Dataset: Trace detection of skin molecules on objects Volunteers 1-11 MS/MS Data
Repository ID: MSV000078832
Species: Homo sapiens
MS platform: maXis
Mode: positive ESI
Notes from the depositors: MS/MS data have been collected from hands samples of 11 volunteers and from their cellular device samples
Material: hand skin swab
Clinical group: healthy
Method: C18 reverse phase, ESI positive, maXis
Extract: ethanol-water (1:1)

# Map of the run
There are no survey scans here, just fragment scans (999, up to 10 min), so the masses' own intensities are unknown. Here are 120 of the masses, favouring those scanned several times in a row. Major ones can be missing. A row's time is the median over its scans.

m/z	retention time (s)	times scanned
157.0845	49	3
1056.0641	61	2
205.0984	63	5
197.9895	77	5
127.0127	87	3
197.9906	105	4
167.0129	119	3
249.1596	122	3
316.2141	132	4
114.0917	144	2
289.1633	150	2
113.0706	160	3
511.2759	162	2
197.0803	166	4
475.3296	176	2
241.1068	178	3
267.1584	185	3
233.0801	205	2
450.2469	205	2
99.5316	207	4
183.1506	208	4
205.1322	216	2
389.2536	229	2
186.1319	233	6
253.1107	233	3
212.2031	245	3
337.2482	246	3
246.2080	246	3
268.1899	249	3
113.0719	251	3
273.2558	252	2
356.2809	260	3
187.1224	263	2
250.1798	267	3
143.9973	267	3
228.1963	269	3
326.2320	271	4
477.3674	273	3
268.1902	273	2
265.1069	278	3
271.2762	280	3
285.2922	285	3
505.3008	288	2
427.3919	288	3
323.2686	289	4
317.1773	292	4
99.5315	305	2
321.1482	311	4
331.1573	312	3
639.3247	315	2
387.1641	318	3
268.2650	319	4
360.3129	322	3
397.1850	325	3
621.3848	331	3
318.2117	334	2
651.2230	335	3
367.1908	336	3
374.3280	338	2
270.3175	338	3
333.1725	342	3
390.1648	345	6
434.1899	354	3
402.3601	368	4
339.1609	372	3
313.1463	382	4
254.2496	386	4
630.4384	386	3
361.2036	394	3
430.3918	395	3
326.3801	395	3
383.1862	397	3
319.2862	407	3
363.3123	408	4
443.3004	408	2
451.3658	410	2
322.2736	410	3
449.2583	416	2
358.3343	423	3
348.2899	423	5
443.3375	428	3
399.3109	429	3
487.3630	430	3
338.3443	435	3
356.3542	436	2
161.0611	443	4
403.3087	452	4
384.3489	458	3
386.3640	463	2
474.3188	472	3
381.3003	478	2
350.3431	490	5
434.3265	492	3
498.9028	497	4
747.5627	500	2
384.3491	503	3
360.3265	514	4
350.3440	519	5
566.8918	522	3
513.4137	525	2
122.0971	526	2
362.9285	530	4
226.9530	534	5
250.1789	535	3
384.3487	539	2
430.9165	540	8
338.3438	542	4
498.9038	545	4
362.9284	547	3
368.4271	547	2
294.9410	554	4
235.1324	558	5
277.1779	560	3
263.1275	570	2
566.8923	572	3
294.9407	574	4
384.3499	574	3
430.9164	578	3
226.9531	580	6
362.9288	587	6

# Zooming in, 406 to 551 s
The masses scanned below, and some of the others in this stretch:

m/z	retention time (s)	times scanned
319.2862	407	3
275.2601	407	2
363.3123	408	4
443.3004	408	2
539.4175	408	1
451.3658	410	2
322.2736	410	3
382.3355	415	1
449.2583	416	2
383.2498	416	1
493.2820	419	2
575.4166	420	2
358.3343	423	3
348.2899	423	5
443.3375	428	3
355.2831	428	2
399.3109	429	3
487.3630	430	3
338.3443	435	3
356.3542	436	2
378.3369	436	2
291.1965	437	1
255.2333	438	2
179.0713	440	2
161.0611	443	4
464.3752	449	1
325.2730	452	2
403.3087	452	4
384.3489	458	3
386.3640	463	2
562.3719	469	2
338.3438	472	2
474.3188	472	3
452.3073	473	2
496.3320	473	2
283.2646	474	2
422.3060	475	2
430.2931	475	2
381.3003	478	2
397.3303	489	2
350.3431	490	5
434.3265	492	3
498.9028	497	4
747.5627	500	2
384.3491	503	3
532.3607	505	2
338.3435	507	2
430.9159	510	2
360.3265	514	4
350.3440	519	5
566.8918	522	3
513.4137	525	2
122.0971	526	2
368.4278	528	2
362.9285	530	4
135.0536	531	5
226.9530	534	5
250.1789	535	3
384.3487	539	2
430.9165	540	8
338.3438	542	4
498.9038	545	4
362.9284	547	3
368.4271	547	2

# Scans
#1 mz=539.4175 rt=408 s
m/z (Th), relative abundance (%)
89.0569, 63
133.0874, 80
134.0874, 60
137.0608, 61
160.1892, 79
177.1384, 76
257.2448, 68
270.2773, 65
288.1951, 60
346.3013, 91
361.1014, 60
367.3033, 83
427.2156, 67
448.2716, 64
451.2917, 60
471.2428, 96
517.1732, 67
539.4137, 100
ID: Tentative composition C28H59O9+. The call may need more than this one scan. Much of the strong signal is not assigned to this ion.

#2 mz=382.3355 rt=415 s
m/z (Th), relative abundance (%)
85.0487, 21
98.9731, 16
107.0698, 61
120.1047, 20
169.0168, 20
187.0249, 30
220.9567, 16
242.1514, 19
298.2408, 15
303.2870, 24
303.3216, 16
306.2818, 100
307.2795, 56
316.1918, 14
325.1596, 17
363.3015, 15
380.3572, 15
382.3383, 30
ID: Tentative composition C23H44NO3+.

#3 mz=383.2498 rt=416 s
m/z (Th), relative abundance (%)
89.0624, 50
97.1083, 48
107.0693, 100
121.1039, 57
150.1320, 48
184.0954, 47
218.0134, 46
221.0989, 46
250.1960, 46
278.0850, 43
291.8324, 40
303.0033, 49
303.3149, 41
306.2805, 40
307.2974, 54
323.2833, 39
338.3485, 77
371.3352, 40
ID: No confident formula. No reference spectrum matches.

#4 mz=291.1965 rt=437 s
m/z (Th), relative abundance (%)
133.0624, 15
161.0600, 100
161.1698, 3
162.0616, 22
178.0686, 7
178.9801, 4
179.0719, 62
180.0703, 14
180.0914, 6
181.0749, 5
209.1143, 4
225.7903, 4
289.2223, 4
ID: Neutral formula C18H26O3 ([M+H]+); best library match Octinoxate, SMILES CCCCC(CC)COC(=O)C=Cc1ccc(OC)cc1.
Fragment ions:
161.0600 C10H9O2+

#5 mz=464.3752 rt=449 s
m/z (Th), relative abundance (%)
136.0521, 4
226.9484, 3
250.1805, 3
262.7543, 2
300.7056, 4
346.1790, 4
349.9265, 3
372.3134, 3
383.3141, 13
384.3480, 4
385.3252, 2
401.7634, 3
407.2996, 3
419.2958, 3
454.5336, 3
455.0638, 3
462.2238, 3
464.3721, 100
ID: Tentative composition C26H51NNaO4+. Another ion of the same compound would help confirm this.

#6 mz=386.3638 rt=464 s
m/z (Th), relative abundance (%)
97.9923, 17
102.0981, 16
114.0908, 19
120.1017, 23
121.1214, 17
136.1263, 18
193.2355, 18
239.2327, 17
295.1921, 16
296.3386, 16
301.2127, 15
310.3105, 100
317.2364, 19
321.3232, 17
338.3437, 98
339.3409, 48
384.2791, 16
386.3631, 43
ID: Tentative composition C23H48NO3+. This scan alone may not settle the call. Much of the strong signal is not assigned to this ion.

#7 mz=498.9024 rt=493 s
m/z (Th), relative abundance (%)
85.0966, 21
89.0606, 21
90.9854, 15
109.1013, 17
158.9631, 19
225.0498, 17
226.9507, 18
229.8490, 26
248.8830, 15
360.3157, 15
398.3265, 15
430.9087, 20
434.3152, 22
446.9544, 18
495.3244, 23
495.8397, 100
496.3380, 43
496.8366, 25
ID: No confident formula. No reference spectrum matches.

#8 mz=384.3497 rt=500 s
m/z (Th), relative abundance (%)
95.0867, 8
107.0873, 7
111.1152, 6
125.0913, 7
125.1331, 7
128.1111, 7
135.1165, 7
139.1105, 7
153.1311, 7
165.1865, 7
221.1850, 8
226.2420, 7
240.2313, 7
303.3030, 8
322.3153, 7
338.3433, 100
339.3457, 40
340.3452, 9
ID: Composition C23H46NO3+; not identified further.
Fragment ions:
125.1331 C9H17+
135.1165 C10H15+
240.2313 C15H30NO+
303.3030 C22H39+
338.3433 C22H44NO+ (loss of CH2O2)

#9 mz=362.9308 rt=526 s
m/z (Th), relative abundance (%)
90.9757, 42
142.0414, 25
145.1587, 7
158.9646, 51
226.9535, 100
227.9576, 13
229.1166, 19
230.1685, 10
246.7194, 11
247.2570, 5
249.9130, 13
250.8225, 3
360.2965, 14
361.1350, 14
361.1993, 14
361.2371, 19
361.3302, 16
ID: Likely inorganic or metal-containing ion. This scan alone may not settle the call.

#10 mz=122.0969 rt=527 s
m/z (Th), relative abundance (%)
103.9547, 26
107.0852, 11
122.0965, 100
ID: Tentative composition C8H12N+. This scan alone may not settle the call.

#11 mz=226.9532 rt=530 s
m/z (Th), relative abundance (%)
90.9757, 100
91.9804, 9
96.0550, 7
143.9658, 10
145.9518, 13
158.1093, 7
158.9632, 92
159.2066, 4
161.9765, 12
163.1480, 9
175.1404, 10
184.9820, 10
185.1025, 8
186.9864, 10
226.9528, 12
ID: Likely salt cluster ion.

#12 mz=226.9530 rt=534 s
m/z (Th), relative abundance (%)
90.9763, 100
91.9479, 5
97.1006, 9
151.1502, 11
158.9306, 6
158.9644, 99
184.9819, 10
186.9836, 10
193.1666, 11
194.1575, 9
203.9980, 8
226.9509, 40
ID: Likely salt cluster ion. This scan alone may not settle the call.

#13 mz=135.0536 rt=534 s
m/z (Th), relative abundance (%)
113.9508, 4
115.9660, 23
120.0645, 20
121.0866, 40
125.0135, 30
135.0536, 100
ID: No confident formula. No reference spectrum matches.

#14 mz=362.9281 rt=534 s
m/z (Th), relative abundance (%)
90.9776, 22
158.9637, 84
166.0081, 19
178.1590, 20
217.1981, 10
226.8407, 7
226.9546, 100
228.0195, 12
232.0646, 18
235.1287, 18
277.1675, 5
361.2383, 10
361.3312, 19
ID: Likely salt cluster ion.

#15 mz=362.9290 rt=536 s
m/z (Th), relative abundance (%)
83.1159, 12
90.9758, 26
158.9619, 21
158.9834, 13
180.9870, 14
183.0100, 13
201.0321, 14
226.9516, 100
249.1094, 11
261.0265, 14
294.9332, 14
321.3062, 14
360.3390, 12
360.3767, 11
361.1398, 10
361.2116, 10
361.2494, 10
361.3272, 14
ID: Likely salt cluster ion. This scan alone may not settle the call.

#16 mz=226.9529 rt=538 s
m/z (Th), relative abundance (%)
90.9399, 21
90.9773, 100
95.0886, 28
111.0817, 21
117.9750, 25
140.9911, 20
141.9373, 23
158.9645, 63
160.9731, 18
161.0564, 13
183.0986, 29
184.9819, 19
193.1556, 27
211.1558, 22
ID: Likely salt cluster ion. This scan alone may not settle the call.

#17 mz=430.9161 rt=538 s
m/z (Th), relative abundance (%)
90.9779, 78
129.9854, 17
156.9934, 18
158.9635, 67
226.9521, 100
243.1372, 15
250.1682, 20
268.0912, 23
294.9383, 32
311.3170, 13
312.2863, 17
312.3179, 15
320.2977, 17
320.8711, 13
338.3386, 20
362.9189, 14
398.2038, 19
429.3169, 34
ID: Likely salt cluster ion. This scan alone may not settle the call.

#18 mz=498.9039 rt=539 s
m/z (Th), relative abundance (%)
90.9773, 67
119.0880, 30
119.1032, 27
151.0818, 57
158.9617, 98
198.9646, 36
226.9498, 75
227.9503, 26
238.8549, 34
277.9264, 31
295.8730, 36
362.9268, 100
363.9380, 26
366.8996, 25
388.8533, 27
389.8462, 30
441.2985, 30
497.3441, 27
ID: Likely salt cluster ion. This scan alone may not settle the call.

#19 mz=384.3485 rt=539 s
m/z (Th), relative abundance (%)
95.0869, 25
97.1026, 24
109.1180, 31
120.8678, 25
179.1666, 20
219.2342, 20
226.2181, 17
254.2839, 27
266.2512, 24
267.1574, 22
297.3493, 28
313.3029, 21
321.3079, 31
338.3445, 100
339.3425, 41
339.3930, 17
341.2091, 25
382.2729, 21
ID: Tentative composition C23H46NO3+. Much of the strong signal is not assigned to this ion.

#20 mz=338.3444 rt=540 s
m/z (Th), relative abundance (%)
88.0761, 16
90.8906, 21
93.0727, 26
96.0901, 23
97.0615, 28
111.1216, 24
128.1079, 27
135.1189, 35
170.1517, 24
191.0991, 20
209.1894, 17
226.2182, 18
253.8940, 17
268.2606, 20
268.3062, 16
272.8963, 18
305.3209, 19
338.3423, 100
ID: Tentative composition C22H44NO+. This scan alone may not settle the call.

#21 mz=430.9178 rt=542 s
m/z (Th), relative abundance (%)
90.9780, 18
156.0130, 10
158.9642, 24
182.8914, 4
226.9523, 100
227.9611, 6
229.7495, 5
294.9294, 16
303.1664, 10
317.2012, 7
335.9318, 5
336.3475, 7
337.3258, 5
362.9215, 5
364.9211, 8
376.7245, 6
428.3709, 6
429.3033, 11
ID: Likely salt cluster ion.

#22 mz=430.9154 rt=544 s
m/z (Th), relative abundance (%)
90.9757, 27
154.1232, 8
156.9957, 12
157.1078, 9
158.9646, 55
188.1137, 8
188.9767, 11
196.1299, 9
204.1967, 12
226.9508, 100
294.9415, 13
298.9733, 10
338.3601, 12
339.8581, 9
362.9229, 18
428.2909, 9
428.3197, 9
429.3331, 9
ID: Likely salt cluster ion. This scan alone may not settle the call.

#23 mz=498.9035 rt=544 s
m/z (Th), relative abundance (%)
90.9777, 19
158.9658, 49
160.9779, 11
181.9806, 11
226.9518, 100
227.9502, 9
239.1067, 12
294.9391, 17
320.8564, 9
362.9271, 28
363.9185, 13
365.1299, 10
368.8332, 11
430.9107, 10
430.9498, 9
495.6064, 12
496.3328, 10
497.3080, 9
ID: Likely salt cluster ion.

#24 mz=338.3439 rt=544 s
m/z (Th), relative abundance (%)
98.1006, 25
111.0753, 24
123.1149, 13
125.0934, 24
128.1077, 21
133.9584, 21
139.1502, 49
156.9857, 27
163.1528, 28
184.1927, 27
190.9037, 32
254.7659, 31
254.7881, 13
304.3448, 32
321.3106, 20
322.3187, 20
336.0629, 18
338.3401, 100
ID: Tentative composition C22H44NO+. This scan alone may not settle the call. Much of the strong signal is not assigned to this ion.

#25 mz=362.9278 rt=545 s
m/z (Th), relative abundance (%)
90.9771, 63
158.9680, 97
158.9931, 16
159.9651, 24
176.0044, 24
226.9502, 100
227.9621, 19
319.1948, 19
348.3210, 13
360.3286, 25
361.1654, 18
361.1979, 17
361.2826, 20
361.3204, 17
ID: Likely salt cluster ion.

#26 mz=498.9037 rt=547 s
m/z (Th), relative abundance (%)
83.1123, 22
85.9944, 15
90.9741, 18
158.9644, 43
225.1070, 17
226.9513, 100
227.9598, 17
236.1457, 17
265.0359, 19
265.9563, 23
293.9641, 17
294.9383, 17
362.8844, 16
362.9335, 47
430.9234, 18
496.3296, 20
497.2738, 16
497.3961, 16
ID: Likely salt cluster ion. This scan alone may not settle the call.

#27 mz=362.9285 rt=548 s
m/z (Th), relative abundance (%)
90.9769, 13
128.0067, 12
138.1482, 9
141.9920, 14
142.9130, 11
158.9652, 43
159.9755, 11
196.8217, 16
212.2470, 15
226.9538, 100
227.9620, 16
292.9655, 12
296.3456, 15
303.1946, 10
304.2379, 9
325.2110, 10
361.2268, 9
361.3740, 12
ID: Likely salt cluster ion. This scan alone may not settle the call.

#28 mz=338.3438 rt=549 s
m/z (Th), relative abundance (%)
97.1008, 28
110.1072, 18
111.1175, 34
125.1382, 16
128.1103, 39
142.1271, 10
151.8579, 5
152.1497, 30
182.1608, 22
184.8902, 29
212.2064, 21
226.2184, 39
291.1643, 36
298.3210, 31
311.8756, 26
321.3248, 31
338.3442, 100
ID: Tentative composition C22H44NO+. This scan alone may not settle the call.

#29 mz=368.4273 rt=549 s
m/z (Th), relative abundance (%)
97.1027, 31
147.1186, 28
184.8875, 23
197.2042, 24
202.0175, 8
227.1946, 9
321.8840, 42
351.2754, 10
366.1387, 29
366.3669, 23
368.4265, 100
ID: Tentative composition C25H54N+.

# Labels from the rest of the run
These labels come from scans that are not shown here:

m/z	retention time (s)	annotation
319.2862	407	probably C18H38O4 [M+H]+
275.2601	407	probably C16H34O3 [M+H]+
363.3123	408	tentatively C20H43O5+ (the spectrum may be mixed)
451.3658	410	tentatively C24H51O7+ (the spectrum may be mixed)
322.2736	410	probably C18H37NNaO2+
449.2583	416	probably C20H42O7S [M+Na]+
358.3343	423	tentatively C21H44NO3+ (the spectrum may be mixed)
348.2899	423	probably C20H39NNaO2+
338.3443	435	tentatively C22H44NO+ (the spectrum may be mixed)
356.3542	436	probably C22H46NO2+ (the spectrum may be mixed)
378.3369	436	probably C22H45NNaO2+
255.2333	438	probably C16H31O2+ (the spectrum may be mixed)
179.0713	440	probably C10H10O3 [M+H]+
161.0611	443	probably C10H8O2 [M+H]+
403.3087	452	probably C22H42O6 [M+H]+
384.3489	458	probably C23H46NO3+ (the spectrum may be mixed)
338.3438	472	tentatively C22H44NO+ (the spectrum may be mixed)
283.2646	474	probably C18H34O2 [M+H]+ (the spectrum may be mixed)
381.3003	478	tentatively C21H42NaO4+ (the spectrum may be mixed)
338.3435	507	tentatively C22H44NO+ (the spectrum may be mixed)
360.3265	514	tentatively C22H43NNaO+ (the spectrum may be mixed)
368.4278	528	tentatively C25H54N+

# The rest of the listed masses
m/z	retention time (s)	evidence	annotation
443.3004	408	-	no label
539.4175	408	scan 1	tentatively C28H59O9+ (the spectrum may be mixed)
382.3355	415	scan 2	tentatively C23H44NO3+
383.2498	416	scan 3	no label
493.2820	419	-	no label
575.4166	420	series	probably an ethoxylated polymer, in a series with steps of C2H4O
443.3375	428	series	probably an ethoxylated polymer, in a series with steps of C2H4O
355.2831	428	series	probably an ethoxylated polymer, in a series with steps of C2H4O
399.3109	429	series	probably an ethoxylated polymer, in a series with steps of C2H4O
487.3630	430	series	probably an ethoxylated polymer, in a series with steps of C2H4O
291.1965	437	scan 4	putatively Octinoxate, C18H26O3 [M+H]+, usually a lab contaminant
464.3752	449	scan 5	tentatively C26H51NNaO4+
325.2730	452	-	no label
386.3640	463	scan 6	tentatively C23H48NO3+ (the spectrum may be mixed)
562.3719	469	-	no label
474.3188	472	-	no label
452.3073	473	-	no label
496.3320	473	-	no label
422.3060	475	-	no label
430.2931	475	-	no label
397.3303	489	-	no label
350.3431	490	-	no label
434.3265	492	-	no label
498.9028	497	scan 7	no label
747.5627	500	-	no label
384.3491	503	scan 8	C23H46NO3+
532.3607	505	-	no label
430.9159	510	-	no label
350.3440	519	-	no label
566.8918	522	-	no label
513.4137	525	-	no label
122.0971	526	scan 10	tentatively C8H12N+
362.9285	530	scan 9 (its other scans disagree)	probably an inorganic or metal-containing ion
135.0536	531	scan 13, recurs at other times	no label (perhaps background, or a peak's tail)
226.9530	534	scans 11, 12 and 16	probably a salt cluster ion
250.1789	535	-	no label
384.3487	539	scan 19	tentatively C23H46NO3+ (the spectrum may be mixed)
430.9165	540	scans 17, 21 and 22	probably a salt cluster ion
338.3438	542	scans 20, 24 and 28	tentatively C22H44NO+
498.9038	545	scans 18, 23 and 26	probably a salt cluster ion
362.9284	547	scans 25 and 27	probably a salt cluster ion
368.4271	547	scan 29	tentatively C25H54N+